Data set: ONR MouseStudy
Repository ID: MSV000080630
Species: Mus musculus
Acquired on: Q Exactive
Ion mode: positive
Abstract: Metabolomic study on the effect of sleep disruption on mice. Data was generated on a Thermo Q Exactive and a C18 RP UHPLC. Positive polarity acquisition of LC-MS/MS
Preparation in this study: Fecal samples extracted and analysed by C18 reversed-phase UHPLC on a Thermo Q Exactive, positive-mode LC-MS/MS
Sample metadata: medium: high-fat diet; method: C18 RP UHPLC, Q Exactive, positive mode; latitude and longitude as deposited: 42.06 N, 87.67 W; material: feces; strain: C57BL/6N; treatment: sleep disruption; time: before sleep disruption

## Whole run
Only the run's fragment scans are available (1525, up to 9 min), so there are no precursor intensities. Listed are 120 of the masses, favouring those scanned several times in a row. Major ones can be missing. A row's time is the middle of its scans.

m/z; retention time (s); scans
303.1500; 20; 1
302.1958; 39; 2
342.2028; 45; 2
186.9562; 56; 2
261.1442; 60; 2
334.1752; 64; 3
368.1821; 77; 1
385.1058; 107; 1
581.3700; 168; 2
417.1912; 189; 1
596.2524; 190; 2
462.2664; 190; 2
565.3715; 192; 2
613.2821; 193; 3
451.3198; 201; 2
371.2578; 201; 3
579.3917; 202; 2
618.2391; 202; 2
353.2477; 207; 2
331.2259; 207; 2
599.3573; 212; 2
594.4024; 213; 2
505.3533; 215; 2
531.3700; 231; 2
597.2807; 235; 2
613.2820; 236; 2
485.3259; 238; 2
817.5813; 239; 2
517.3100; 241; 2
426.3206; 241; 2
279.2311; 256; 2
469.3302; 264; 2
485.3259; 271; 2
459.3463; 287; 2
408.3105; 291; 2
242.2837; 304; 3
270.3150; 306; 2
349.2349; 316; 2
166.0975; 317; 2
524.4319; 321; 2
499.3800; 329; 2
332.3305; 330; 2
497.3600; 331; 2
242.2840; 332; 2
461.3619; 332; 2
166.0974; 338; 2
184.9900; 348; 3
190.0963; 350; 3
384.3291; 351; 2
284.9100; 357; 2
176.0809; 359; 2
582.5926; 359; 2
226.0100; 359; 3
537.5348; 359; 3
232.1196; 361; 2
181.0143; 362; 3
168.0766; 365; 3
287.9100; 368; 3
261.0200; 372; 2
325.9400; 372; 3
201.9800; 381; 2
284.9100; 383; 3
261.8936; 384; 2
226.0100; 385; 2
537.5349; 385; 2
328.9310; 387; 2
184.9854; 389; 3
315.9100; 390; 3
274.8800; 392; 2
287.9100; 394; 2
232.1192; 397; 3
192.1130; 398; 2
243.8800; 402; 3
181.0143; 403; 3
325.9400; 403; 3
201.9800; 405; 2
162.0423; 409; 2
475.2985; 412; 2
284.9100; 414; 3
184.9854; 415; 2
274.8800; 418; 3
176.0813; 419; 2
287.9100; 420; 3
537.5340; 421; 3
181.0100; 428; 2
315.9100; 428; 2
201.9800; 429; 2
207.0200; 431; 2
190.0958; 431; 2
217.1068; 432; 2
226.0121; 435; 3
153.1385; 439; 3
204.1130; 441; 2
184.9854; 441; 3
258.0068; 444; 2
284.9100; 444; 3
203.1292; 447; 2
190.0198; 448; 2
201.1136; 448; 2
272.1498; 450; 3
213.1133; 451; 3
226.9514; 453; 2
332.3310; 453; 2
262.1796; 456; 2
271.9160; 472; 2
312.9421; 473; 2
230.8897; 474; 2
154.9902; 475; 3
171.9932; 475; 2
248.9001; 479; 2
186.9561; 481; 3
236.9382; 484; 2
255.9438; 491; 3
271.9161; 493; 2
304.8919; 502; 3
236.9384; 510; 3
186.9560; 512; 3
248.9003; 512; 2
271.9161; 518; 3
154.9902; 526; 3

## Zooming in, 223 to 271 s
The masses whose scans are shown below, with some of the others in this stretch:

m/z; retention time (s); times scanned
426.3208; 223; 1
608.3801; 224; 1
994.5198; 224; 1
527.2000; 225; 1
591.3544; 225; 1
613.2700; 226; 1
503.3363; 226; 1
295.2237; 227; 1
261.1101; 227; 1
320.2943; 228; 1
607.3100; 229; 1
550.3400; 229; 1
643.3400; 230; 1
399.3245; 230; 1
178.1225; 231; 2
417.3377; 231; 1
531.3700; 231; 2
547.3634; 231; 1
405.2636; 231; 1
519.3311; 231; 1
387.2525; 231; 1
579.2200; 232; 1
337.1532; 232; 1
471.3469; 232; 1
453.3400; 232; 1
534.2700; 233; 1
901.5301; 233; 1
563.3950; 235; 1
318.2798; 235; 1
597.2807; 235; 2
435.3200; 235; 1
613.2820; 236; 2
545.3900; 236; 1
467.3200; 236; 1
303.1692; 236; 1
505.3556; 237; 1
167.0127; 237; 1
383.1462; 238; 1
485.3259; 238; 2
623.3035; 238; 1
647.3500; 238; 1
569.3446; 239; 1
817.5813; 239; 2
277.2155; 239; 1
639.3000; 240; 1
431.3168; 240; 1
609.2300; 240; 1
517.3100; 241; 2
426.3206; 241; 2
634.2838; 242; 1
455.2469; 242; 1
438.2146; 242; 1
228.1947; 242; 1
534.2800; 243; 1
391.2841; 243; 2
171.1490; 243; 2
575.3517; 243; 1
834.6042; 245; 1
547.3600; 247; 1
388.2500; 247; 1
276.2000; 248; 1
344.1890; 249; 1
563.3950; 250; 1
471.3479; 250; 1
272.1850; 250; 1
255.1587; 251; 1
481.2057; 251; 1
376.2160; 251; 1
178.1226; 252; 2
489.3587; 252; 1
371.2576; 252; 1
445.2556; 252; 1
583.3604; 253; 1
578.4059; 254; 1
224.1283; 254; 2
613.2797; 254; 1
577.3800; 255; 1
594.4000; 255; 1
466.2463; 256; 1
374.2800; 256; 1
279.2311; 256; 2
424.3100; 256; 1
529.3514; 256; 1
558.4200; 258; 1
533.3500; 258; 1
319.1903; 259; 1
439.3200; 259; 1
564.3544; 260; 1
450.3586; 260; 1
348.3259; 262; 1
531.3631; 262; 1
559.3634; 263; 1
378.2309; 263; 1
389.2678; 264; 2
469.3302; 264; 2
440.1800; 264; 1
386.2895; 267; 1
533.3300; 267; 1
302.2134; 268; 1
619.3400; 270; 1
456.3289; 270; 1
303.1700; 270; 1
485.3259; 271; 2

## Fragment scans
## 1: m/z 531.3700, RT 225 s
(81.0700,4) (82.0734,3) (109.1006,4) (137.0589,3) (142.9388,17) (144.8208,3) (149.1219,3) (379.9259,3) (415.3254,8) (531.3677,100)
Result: By mass alone: 81.0700 C6H9+.

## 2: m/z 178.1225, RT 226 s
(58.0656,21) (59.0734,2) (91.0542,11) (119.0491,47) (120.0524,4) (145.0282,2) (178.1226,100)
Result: Composition C11H16NO+; not identified further. Confidence 1.00. Likely class: Benzene and substituted derivatives.
Chance of each structure for C11H16NO [M]+: 0.34 (3-formylphenyl)methyl-trimethylazanium, C[N+](C)(C)Cc1cccc(C=O)c1; 0.27 (2-formylphenyl)methyl-trimethylazanium, C[N+](C)(C)Cc1ccccc1C=O; 0.16 trimethyl(phenacyl)azanium, C[N+](C)(C)CC(=O)c1ccccc1; 0.04 (4-formylphenyl)methyl-trimethylazanium, C[N+](C)(C)Cc1ccc(C=O)cc1; 0.19 other
Peak formulas, by exact mass: 178.1226 precursor; 119.0491 C8H7O+ loss of C3H9N; 91.0542 C7H7+ loss of C4H9NO; 58.0656 C3H8N+

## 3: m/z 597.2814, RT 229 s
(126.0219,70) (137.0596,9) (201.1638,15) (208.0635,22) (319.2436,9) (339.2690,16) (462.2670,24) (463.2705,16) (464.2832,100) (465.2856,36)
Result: Likely Taurochenodeoxycholic acid 3-sulfate, CC(CCC(=O)NCCS(=O)(=O)O)C1CCC2C3C(O)CC4CC(OS(=O)(=O)O)CCC4(C)C3CCC12C or a close isomer (C26H45NO9S2, [M+NH4]+). Confidence 0.75. Likely class: Steroids and steroid derivatives. This scan alone may not settle the call.
Chance of each structure for C26H45NO9S2 [M+NH4]+: 0.31 Taurochenodeoxycholic acid 3-sulfate, CC(CCC(=O)NCCS(=O)(=O)O)C1CCC2C3C(O)CC4CC(OS(=O)(=O)O)CCC4(C)C3CCC12C; 0.10 Taurochenodeoxycholic acid 7-sulfate, CC(CCC(=O)NCCS(=O)(=O)O)C1CCC2C3C(OS(=O)(=O)O)CC4CC(O)CCC4(C)C3CCC12C; 0.07 taurodeoxycholic acid 3-sulfate, CC(CCC(=O)NCCS(=O)(=O)O)C1CCC2C3CCC4CC(OS(=O)(=O)O)CCC4(C)C3CC(O)C12C; 0.52 other
Peak formulas, by exact mass: 463.2705 C23H43O7S+; 462.2670 C22H40NO9+; 208.0635 C7H14NO4S+; 201.1638 C15H21+; 137.0596 C8H9O2+; 126.0219 C2H8NO3S+

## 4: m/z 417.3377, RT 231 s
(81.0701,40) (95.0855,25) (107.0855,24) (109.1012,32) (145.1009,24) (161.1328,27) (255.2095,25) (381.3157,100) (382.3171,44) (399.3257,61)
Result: C27H45O3+; most likely C27H48O5 as [M+H-2H2O]+. No structure assigned. Confidence 0.88. Likely class: Steroids and steroid derivatives.
Chance of each structure for C27H48O5 [M+H-2H2O]+: 0.06 CC(CO)CC(O)CC(C)C1CCC2C3C(O)CC4CC(O)CCC4(C)C3CC(O)C12C; 0.05 Latimerol, CC(CCCC(CO)CO)C1CCC2C3C(O)CC4CC(O)CCC4(C)C3CC(O)C12C; 0.04 5beta-Bufol, CC(CCCC(C)(O)CO)C1CCC2C3C(O)CC4CC(O)CCC4(C)C3CC(O)C12C; 0.85 other
Peak formulas, by exact mass: 399.3257 C27H43O2+ loss of H2O; 381.3157 C27H41O+ loss of 2 H2O; 255.2095 C19H27+; 161.1328 C12H17+; 145.1009 C11H13+; 109.1012 C8H13+; 107.0855 C8H11+; 95.0855 C7H11+; 81.0701 C6H9+

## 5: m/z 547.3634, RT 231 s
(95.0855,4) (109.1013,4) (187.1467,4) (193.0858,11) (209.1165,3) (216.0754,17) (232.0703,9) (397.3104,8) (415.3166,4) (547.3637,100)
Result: Tentative composition C32H51O7+. This scan alone may not settle the call. Confidence 0.74.
Peak formulas, by exact mass: 547.3637 precursor; 397.3104 C27H41O2+; 209.1165 C12H17O3+; 193.0858 C11H13O3+; 187.1467 C14H19+; 109.1013 C8H13+; 95.0855 C7H11+

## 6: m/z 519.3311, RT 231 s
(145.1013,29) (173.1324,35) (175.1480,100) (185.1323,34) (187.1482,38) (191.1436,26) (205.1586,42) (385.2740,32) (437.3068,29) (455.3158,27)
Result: Level 3: related to the [M+H]+ ion of ilexgeninA, CC1CCC2(C(=O)O)CCC3(C)C(=CCC4C5(C)CCC(O)C(C)(C(=O)O)C5CCC43C)C2C1(C)O, with +O (+15.9949 Da). Formula C30H46O7, [M+H]+. The scaffold is a hypothesis.
Peak formulas, by exact mass: 455.3158 C29H43O4+ loss of CH2O2 + H2O; 437.3068 C29H41O3+; 205.1586 C14H21O+; 191.1436 C13H19O+; 187.1482 C14H19+; 185.1323 C14H17+; 175.1480 C13H19+; 173.1324 C13H17+; 145.1013 C11H13+

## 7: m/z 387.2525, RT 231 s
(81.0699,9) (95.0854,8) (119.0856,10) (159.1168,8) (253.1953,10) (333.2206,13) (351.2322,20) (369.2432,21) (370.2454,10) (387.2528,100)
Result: Composition C24H35O4+; not identified further. Confidence 0.99. Likely class: Steroids and steroid derivatives.
Peak formulas, by exact mass: 387.2528 precursor; 369.2432 C24H33O3+ loss of H2O; 351.2322 C24H31O2+ loss of 2 H2O; 333.2206 C24H29O+ loss of 3 H2O; 253.1953 C19H25+; 159.1168 C12H15+; 119.0856 C9H11+; 95.0854 C7H11+; 81.0699 C6H9+

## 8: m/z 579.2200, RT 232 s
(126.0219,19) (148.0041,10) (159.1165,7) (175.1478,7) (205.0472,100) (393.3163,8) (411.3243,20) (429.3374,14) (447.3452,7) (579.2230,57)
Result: By mass alone: 159.1165 C12H15+.

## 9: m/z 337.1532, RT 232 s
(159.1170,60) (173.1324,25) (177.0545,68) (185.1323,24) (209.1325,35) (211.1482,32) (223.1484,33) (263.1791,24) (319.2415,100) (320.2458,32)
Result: Composition C20H21N2O3+; not identified further. This scan alone may not settle the call. Confidence 0.95.
Peak formulas, by exact mass: 223.1484 C17H19+; 211.1482 C16H19+; 209.1325 C16H17+; 185.1323 C14H17+; 177.0545 C10H9O3+; 173.1324 C13H17+; 159.1170 C12H15+

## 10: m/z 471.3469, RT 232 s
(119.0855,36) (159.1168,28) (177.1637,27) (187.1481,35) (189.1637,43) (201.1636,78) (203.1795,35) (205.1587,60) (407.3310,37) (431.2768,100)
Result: Composition C30H47O4+; not identified further. Confidence 1.00. Likely class: Prenol lipids.
Peak formulas, by exact mass: 407.3310 C29H43O+ loss of CH2O2 + H2O; 205.1587 C14H21O+; 203.1795 C15H23+; 201.1636 C15H21+; 189.1637 C14H21+; 187.1481 C14H19+; 177.1637 C13H21+; 159.1168 C12H15+; 119.0855 C9H11+

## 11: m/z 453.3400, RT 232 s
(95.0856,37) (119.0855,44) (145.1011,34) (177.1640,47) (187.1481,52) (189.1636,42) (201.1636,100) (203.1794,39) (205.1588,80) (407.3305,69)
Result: Composition C30H45O3+; not identified further. Confidence 1.00. Likely class: Prenol lipids.
Peak formulas, by exact mass: 407.3305 C29H43O+ loss of CH2O2; 205.1588 C14H21O+; 203.1794 C15H23+; 201.1636 C15H21+; 189.1636 C14H21+; 187.1481 C14H19+; 177.1640 C13H21+; 145.1011 C11H13+; 119.0855 C9H11+; 95.0856 C7H11+

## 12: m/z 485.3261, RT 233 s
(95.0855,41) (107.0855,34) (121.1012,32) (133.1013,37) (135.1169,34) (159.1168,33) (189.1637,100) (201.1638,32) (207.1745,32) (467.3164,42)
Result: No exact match. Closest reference: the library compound, C=C(C)C1CCC2(C(=O)O)CCC3(C)C(CCC4C5(C)CCC(=O)C(C)(C)C5C(O)CC43C)C12 ([M+H]+ 471.3469), shifted by +13.9793 (+O -H2). Ion C30H45O5+, neutral C30H44O5. The link is tentative.
Peak formulas, by exact mass: 467.3164 C30H43O4+ loss of H2O; 201.1638 C15H21+; 189.1637 C14H21+; 159.1168 C12H15+; 135.1169 C10H15+; 133.1013 C10H13+; 121.1012 C9H13+; 107.0855 C8H11+; 95.0855 C7H11+

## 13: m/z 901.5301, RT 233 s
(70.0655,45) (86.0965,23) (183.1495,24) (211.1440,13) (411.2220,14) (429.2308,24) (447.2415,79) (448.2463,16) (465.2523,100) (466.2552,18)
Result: By mass alone: 86.0965 C5H12N+, 70.0655 C4H8N+. Commonly read as 86.0965 (leucine or isoleucine immonium), 70.0655 (proline immonium), though other structures fit.

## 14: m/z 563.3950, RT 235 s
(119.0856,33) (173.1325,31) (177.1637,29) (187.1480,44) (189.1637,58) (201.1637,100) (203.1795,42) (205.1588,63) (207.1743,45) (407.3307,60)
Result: C33H55O7+; most likely C33H54O7 as [M+H]+. No structure assigned. Confidence 0.74.
Peak formulas, by exact mass: 207.1743 C14H23O+; 205.1588 C14H21O+; 203.1795 C15H23+; 201.1637 C15H21+; 189.1637 C14H21+; 187.1480 C14H19+; 177.1637 C13H21+; 173.1325 C13H17+; 119.0856 C9H11+

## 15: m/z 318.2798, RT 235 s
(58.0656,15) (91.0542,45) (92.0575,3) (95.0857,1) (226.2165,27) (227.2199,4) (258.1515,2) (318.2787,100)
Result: C21H36NO+; most likely C21H36NO as [M]+. No structure assigned. Confidence 0.94. Likely class: Benzene and substituted derivatives.
Chance of each structure for C21H36NO [M]+: 0.23 CC(=O)CCCCCCCCCC[N+](C)(C)Cc1ccccc1 (in silico); 0.77 other
Peak formulas, by exact mass: 318.2787 precursor; 226.2165 C14H28NO+ loss of C7H8; 91.0542 C7H7+; 58.0656 C3H8N+

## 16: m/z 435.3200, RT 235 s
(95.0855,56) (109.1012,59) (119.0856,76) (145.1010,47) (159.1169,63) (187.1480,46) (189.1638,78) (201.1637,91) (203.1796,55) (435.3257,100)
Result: Ranked ion formulas (unconfirmed): C25H43N2O4+ 0.50. By mass alone: 159.1169 C12H15+, 145.1010 C11H13+, 119.0856 C9H11+, 109.1012 C8H13+, 95.0855 C7H11+.

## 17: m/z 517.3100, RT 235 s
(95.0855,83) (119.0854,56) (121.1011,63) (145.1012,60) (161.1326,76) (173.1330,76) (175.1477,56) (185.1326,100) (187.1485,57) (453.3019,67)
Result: C30H45O7+; most likely C30H44O7 as [M+H]+. No structure assigned. Confidence 0.91.
Peak formulas, by exact mass: 453.3019 C29H41O4+ loss of CH2O2 + H2O; 187.1485 C14H19+; 185.1326 C14H17+; 175.1477 C13H19+; 173.1330 C13H17+; 161.1326 C12H17+; 145.1012 C11H13+; 121.1011 C9H13+; 119.0854 C9H11+; 95.0855 C7H11+

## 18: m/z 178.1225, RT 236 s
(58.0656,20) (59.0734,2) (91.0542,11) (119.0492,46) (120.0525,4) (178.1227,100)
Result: Composition C11H16NO+; not identified further. Confidence 1.00. Likely class: Benzene and substituted derivatives.
Chance of each structure for C11H16NO [M]+: 0.34 (3-formylphenyl)methyl-trimethylazanium, C[N+](C)(C)Cc1cccc(C=O)c1; 0.27 (2-formylphenyl)methyl-trimethylazanium, C[N+](C)(C)Cc1ccccc1C=O; 0.16 trimethyl(phenacyl)azanium, C[N+](C)(C)CC(=O)c1ccccc1; 0.04 (4-formylphenyl)methyl-trimethylazanium, C[N+](C)(C)Cc1ccc(C=O)cc1; 0.19 other
Peak formulas, by exact mass: 178.1227 precursor; 119.0492 C8H7O+ loss of C3H9N; 91.0542 C7H7+ loss of C4H9NO; 58.0656 C3H8N+

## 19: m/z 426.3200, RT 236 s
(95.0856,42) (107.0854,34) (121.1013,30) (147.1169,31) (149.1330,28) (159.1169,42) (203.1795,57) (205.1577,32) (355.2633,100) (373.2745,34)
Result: C24H44NO5+; most likely C24H40O5 as [M+NH4]+. No structure assigned. Confidence 0.91. Likely class: Steroids and steroid derivatives.
Peak formulas, by exact mass: 373.2745 C24H37O3+ loss of 2 H2O + NH3; 355.2633 C24H35O2+; 205.1577 C14H21O+; 203.1795 C15H23+; 159.1169 C12H15+; 149.1330 C11H17+; 147.1169 C11H15+; 121.1013 C9H13+; 107.0854 C8H11+; 95.0856 C7H11+

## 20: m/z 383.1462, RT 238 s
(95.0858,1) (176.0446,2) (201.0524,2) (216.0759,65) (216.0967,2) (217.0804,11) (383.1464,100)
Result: Not annotated.

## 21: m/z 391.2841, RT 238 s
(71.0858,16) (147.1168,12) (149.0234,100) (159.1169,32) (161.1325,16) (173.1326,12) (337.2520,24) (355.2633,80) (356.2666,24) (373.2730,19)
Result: Composition C24H39O4+; not identified further. Confidence 1.00. Likely class: Steroids and steroid derivatives.
Peak formulas, by exact mass: 373.2730 C24H37O3+ loss of H2O; 355.2633 C24H35O2+ loss of 2 H2O; 337.2520 C24H33O+ loss of 3 H2O; 173.1326 C13H17+; 161.1325 C12H17+; 159.1169 C12H15+; 149.0234 C8H5O3+; 147.1168 C11H15+; 71.0858 C5H11+

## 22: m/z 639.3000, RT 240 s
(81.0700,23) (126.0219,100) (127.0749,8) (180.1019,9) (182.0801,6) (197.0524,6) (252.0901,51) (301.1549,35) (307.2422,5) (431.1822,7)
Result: By mass alone: 81.0700 C6H9+.

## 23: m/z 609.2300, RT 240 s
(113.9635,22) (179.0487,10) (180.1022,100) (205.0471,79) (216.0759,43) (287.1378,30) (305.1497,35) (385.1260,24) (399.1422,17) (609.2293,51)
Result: Tentative composition C31H38NaO11+. This scan alone may not settle the call. Confidence 0.71.
Peak formulas, by exact mass: 609.2293 precursor; 305.1497 C19H22NaO2+; 216.0759 C11H13NaO3+•; 205.0471 C9H10NaO4+; 179.0487 C13H7O+

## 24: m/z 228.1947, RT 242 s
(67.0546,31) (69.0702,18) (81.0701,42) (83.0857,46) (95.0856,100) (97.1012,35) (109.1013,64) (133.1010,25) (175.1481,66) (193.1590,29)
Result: Composition C13H26NO2+; not identified further. Confidence 1.00. Likely class: Fatty Acyls.
Peak formulas, by exact mass: 193.1590 C13H21O+ loss of H2O + NH3; 175.1481 C13H19+ loss of 2 H2O + NH3; 133.1010 C10H13+; 109.1013 C8H13+; 97.1012 C7H13+; 95.0856 C7H11+; 83.0857 C6H11+; 81.0701 C6H9+; 69.0702 C5H9+; 67.0546 C5H7+

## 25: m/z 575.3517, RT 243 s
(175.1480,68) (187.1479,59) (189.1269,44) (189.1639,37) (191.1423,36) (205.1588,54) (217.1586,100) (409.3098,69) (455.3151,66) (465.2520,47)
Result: C33H51O8+; most likely C33H50O8 as [M+H]+. No structure assigned. Confidence 0.91.
Peak formulas, by exact mass: 455.3151 C29H43O4+; 409.3098 C28H41O2+; 217.1586 C15H21O+; 205.1588 C14H21O+; 191.1423 C13H19O+; 189.1639 C14H21+; 189.1269 C13H17O+; 187.1479 C14H19+; 175.1480 C13H19+

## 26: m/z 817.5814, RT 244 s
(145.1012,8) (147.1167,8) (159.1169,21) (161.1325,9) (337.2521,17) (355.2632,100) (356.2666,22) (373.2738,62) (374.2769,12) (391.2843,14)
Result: Elutes with scan 19, and the two masses fit one molecule, C24H40O5, as [M+NH4]+ there and [2M+H]+ here. The ion is then C48H81O10+.
Peak formulas, by exact mass: 391.2843 C24H39O4+; 373.2738 C24H37O3+; 355.2632 C24H35O2+; 337.2521 C24H33O+; 161.1325 C12H17+; 159.1169 C12H15+; 147.1167 C11H15+; 145.1012 C11H13+

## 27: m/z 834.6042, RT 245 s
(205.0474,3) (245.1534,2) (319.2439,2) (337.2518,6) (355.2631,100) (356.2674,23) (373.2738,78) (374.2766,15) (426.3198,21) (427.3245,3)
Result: Elutes with scan 19, and together they fit one molecule, C24H40O5, as [M+NH4]+ there and [2M+NH4]+ here. That would make the ion C48H84NO10+.
Peak formulas, by exact mass: 426.3198 C24H44NO5+; 373.2738 C24H37O3+; 355.2631 C24H35O2+; 337.2518 C24H33O+

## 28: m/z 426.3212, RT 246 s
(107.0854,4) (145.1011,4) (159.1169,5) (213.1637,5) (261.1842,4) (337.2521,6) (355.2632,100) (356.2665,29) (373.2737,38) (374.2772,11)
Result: [M+NH4]+, C24H40O5, CC(CCC(=O)O)C1CCC2C3C(O)CC4CC(O)CCC4(C)C3CC(O)C12C, cholic acid [level 2]. Class: Lipids and lipid-like molecules > Steroids and steroid derivatives.
Peak formulas, by exact mass: 373.2737 C24H37O3+ loss of 2 H2O + NH3; 355.2632 C24H35O2+; 337.2521 C24H33O+; 213.1637 C16H21+; 159.1169 C12H15+; 145.1011 C11H13+; 107.0854 C8H11+

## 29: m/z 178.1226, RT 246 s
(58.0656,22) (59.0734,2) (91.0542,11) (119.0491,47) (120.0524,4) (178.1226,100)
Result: Composition C11H16NO+; not identified further. Confidence 1.00. Likely class: Benzene and substituted derivatives.
Chance of each structure for C11H16NO [M]+: 0.34 (3-formylphenyl)methyl-trimethylazanium, C[N+](C)(C)Cc1cccc(C=O)c1; 0.27 (2-formylphenyl)methyl-trimethylazanium, C[N+](C)(C)Cc1ccccc1C=O; 0.16 trimethyl(phenacyl)azanium, C[N+](C)(C)CC(=O)c1ccccc1; 0.04 (4-formylphenyl)methyl-trimethylazanium, C[N+](C)(C)Cc1ccc(C=O)cc1; 0.19 other
Peak formulas, by exact mass: 178.1226 precursor; 119.0491 C8H7O+ loss of C3H9N; 91.0542 C7H7+ loss of C4H9NO; 58.0656 C3H8N+

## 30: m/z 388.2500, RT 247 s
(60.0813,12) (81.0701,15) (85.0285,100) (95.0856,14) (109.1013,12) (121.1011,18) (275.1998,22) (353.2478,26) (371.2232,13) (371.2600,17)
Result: Ranked ion formulas (unconfirmed): C23H34NO4+ 0.48; C20H38NO4S+ 0.42. Precursor loses NH3 to 371.2232. By mass alone: 121.1011 C9H13+, 109.1013 C8H13+, 95.0856 C7H11+, 85.0285 C4H5O2+, 81.0701 C6H9+, 60.0813 C3H10N+. Commonly read as 85.0285 (the acylcarnitine marker), though other structures fit.

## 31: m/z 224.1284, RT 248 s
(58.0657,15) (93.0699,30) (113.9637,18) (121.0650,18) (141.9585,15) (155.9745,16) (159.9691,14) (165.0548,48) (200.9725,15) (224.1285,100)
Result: Composition C12H18NO3+; not identified further. Confidence 1.00.
Peak formulas, by exact mass: 224.1285 precursor; 165.0548 C9H9O3+ loss of C3H9N; 121.0650 C8H9O+; 93.0699 C7H9+; 58.0657 C3H8N+

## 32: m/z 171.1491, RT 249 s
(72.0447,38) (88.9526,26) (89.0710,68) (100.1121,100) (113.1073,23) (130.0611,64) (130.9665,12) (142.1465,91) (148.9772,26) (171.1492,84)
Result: C9H19N2O+; most likely C9H18N2O as [M+H]+. No structure assigned. Confidence 0.94.
Peak formulas, by exact mass: 171.1492 precursor; 113.1073 C6H13N2+ loss of C3H6O; 100.1121 C6H14N+ loss of C3H5NO; 89.0710 C3H9N2O+ loss of C6H10; 72.0447 C3H6NO+ loss of C6H13N

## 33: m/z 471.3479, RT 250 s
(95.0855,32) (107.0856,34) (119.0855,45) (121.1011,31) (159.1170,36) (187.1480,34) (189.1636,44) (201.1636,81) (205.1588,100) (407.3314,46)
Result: Composition C30H47O4+; not identified further. Confidence 1.00. Likely class: Prenol lipids.
Peak formulas, by exact mass: 407.3314 C29H43O+ loss of CH2O2 + H2O; 205.1588 C14H21O+; 201.1636 C15H21+; 189.1636 C14H21+; 187.1480 C14H19+; 159.1170 C12H15+; 121.1011 C9H13+; 119.0855 C9H11+; 107.0856 C8H11+; 95.0855 C7H11+

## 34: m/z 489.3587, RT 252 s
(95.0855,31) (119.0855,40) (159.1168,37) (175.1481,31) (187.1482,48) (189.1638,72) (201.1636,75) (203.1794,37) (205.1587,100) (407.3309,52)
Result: [M+H]+ of C30H48O5. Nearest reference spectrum euscaphic acid, CC12CCC3(C(=O)O)CCC(C)C(C)(O)C3C1=CCC1C3(C)CC(O)C(O)C(C)(C)C3CCC12C; the fit is partial, so an isomer is as likely. Ambiguous: arjunic acid (CC1(C)CCC2(C(=O)O)CCC3(C)C(=CCC4C5(C)CC(O)C(O)C(C)(C)C5CCC43C)C2C1O) fits too. Class: Lipids and lipid-like molecules > Prenol lipids.
Peak formulas, by exact mass: 407.3309 C29H43O+; 205.1587 C14H21O+; 201.1636 C15H21+; 189.1638 C14H21+; 187.1482 C14H19+; 175.1481 C13H19+; 159.1168 C12H15+; 119.0855 C9H11+

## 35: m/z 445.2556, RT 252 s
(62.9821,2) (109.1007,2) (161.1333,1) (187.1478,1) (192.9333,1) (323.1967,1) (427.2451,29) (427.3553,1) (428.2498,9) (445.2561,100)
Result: C24H38NaO6+; most likely C24H38O6 as [M+Na]+. No structure assigned. Confidence 0.90.
Peak formulas, by exact mass: 445.2561 precursor; 427.2451 C24H36NaO5+ loss of H2O; 323.1967 C20H28NaO2+; 161.1333 C12H17+; 109.1007 C8H13+

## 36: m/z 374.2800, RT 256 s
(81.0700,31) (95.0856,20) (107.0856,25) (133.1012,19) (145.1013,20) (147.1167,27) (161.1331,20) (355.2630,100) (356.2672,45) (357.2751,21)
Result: Formula C22H35N3O2 ([M+H]+), rings plus double bonds: 7. No structure assigned.
Peak formulas, by exact mass: 357.2751 C22H35N3O+•; 355.2630 C22H33N3O+•; 161.1331 C12H17+; 147.1167 C11H15+; 145.1013 C11H13+; 133.1012 C10H13+; 107.0856 C8H11+; 95.0856 C7H11+; 81.0700 C6H9+

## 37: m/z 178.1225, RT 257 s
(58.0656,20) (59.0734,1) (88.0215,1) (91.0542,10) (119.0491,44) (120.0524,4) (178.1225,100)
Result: Composition C11H16NO+; not identified further. Confidence 1.00. Likely class: Benzene and substituted derivatives.
Chance of each structure for C11H16NO [M]+: 0.34 (3-formylphenyl)methyl-trimethylazanium, C[N+](C)(C)Cc1cccc(C=O)c1; 0.27 (2-formylphenyl)methyl-trimethylazanium, C[N+](C)(C)Cc1ccccc1C=O; 0.16 trimethyl(phenacyl)azanium, C[N+](C)(C)CC(=O)c1ccccc1; 0.04 (4-formylphenyl)methyl-trimethylazanium, C[N+](C)(C)Cc1ccc(C=O)cc1; 0.19 other
Peak formulas, by exact mass: 178.1225 precursor; 119.0491 C8H7O+ loss of C3H9N; 91.0542 C7H7+ loss of C4H9NO; 58.0656 C3H8N+

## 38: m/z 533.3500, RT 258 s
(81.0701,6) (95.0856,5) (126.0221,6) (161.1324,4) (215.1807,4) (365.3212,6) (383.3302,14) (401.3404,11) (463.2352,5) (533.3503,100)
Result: By mass alone: 161.1324 C12H17+, 95.0856 C7H11+, 81.0701 C6H9+.

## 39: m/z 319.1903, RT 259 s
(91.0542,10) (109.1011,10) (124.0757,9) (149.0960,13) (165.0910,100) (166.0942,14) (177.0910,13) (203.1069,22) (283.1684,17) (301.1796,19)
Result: Composition C19H27O4+; not identified further. Confidence 1.00.
Peak formulas, by exact mass: 301.1796 C19H25O3+ loss of H2O; 283.1684 C19H23O2+ loss of 2 H2O; 203.1069 C13H15O2+; 177.0910 C11H13O2+; 165.0910 C10H13O2+; 149.0960 C10H13O+; 109.1011 C8H13+; 91.0542 C7H7+

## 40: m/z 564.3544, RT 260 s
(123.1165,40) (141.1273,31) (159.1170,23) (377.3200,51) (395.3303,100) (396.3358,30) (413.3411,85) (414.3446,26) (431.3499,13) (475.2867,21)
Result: C28H54NO8S+; most likely C28H50O8S as [M+NH4]+. No structure assigned.

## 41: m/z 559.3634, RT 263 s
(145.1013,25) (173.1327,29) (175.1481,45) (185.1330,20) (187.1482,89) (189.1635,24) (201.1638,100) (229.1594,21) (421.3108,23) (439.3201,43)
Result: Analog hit: ilexgeninA | CC1CCC2(C(=O)O)CCC3(C)C(=CCC4C5(C)CCC(O)C(C)(C(=O)O)C5CCC43C)C2C1(C)O | [M+H]+ | delta +56.0262 | +C3H4O. Ion C33H51O7+, neutral C33H50O7. The formula is firmer than the structure.
Peak formulas, by exact mass: 439.3201 C29H43O3+; 421.3108 C29H41O2+; 229.1594 C16H21O+; 201.1638 C15H21+; 189.1635 C14H21+; 187.1482 C14H19+; 185.1330 C14H17+; 175.1481 C13H19+; 173.1327 C13H17+; 145.1013 C11H13+

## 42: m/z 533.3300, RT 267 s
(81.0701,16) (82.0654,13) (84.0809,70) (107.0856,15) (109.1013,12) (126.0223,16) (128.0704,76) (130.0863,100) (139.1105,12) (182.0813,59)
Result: By mass alone: 109.1013 C8H13+, 107.0856 C8H11+, 84.0809 C5H10N+, 82.0654 C5H8N+, 81.0701 C6H9+. Commonly read as 84.0809 (lysine or pipecolate immonium), though other structures fit.

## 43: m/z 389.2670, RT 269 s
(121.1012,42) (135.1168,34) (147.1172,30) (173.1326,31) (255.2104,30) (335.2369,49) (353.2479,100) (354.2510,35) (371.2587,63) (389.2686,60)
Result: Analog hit: ChenoDeoxyCholic acid | CC(CCC(=O)O)C1CCC2C3C(O)CC4CC(O)CCC4(C)C3CCC12C | [M+H-H2O]+ | delta +13.9793 | +O -H2. That gives C24H37O4+. The formula is firmer than the structure.
Peak formulas, by exact mass: 389.2686 precursor; 371.2587 C24H35O3+ loss of H2O; 353.2479 C24H33O2+ loss of 2 H2O; 335.2369 C24H31O+ loss of 3 H2O; 173.1326 C13H17+; 147.1172 C11H15+; 135.1168 C10H15+; 121.1012 C9H13+

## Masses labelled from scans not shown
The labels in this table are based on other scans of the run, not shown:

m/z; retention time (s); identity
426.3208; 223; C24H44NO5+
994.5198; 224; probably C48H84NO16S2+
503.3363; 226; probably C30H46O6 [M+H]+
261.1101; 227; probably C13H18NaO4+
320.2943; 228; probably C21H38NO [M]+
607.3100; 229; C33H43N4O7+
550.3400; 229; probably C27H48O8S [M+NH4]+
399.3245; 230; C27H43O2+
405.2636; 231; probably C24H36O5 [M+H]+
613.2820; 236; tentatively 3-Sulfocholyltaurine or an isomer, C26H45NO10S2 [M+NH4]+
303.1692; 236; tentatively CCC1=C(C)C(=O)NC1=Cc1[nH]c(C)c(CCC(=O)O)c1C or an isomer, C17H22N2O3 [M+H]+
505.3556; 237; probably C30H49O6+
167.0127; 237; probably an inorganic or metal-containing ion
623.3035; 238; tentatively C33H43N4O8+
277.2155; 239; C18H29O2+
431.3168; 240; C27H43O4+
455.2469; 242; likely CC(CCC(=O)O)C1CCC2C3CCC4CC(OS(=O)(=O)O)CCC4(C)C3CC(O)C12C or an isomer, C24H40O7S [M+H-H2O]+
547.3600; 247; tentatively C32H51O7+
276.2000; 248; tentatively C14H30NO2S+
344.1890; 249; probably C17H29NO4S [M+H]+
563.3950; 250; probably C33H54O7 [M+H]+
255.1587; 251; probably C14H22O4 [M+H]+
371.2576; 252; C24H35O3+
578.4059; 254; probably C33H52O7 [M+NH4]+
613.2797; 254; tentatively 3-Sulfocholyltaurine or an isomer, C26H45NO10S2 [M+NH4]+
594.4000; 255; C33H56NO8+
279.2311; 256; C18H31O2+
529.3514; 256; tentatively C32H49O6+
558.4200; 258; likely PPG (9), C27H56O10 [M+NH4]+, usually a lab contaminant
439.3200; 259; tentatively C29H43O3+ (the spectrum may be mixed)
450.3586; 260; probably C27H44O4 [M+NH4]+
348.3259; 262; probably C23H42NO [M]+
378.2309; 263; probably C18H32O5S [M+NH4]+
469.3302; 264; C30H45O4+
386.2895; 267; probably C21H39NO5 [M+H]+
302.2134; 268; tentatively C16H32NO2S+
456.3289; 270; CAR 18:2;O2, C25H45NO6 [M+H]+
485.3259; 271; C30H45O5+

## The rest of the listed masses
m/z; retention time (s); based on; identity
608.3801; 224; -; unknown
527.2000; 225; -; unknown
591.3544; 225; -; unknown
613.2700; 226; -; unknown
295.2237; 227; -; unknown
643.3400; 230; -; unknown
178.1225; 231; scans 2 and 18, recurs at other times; C11H16NO+ (perhaps background, or a peak's tail)
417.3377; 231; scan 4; probably C27H48O5 [M+H-2H2O]+
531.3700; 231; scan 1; unknown
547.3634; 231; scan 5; tentatively C32H51O7+
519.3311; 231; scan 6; probably C30H46O7 [M+H]+
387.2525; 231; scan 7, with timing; probably [M+H-H2O]+ of the molecule that gives 405.2636 (C24H36O5)
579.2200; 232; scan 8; unknown
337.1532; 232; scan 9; probably C20H21N2O3+
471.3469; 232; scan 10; C30H47O4+
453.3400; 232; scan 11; C30H45O3+
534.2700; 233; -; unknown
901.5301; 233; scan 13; unknown
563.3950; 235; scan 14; probably C33H54O7 [M+H]+
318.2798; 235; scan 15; probably C21H36NO [M]+
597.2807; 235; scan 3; likely Taurochenodeoxycholic acid 3-sulfate or an isomer, C26H45NO9S2 [M+NH4]+
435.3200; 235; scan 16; unknown
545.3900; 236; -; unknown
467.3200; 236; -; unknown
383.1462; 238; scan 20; unknown
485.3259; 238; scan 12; probably C30H44O5 [M+H]+
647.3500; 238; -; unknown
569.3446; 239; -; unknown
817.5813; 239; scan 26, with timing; probably [2M+H]+ of the molecule that gives 426.3206 (putatively cholic acid)
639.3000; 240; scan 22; unknown
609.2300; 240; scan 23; tentatively C31H38NaO11+
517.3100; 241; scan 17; probably C30H44O7 [M+H]+
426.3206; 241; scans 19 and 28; putatively cholic acid, C24H40O5 [M+NH4]+
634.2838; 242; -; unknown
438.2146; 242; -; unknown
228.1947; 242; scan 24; C13H26NO2+
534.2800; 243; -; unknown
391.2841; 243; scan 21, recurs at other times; C24H39O4+ (perhaps background, or a peak's tail)
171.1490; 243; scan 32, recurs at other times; probably C9H18N2O [M+H]+ (perhaps background, or a peak's tail)
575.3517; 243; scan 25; probably C33H50O8 [M+H]+
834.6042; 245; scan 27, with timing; probably [2M+NH4]+ of the molecule that gives 426.3206 (putatively cholic acid)
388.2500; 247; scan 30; unknown
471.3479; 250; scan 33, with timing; probably [M+H-H2O]+ of the molecule that gives 489.3587 (tentatively euscaphic acid or an isomer)
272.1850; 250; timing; probably [M+NH4]+ of the molecule that gives 255.1587 (C14H22O4)
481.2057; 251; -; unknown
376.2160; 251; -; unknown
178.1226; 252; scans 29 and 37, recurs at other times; C11H16NO+ (perhaps background, or a peak's tail)
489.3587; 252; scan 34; tentatively euscaphic acid or an isomer, C30H48O5 [M+H]+
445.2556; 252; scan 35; probably C24H38O6 [M+Na]+
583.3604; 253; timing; probably [M+Na]+ of the molecule that gives 578.4059 (C33H52O7)
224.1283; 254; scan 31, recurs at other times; C12H18NO3+ (perhaps background, or a peak's tail)
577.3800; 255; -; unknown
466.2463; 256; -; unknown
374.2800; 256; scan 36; probably C22H35N3O2 [M+H]+
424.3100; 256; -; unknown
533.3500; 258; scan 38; unknown
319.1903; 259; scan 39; C19H27O4+
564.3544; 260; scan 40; probably C28H50O8S [M+NH4]+
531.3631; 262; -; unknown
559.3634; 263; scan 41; probably C33H50O7 [M+H]+
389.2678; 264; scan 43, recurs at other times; C24H37O4+ (perhaps background, or a peak's tail)
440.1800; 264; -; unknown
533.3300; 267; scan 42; unknown
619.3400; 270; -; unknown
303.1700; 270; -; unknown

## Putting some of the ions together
- At 231 s, 2 masses probably come from one molecule, C24H36O5: 405.2636 [M+H]+ and 387.2525 [M+H-H2O]+.
- At 241 s, 3 masses probably come from one molecule, putatively cholic acid (C24H40O5): 426.3206 [M+NH4]+, 817.5813 [2M+H]+ and 834.6042 [2M+NH4]+.
- At 251 s, 2 masses probably come from one molecule, C14H22O4: 255.1587 [M+H]+ and 272.1850 [M+NH4]+.
- At 252 s, 2 masses probably come from one molecule, tentatively euscaphic acid or an isomer (C30H48O5): 489.3587 [M+H]+ and 471.3479 [M+H-H2O]+.
- At 254 s, 2 masses probably come from one molecule, C33H52O7: 578.4059 [M+NH4]+ and 583.3604 [M+Na]+.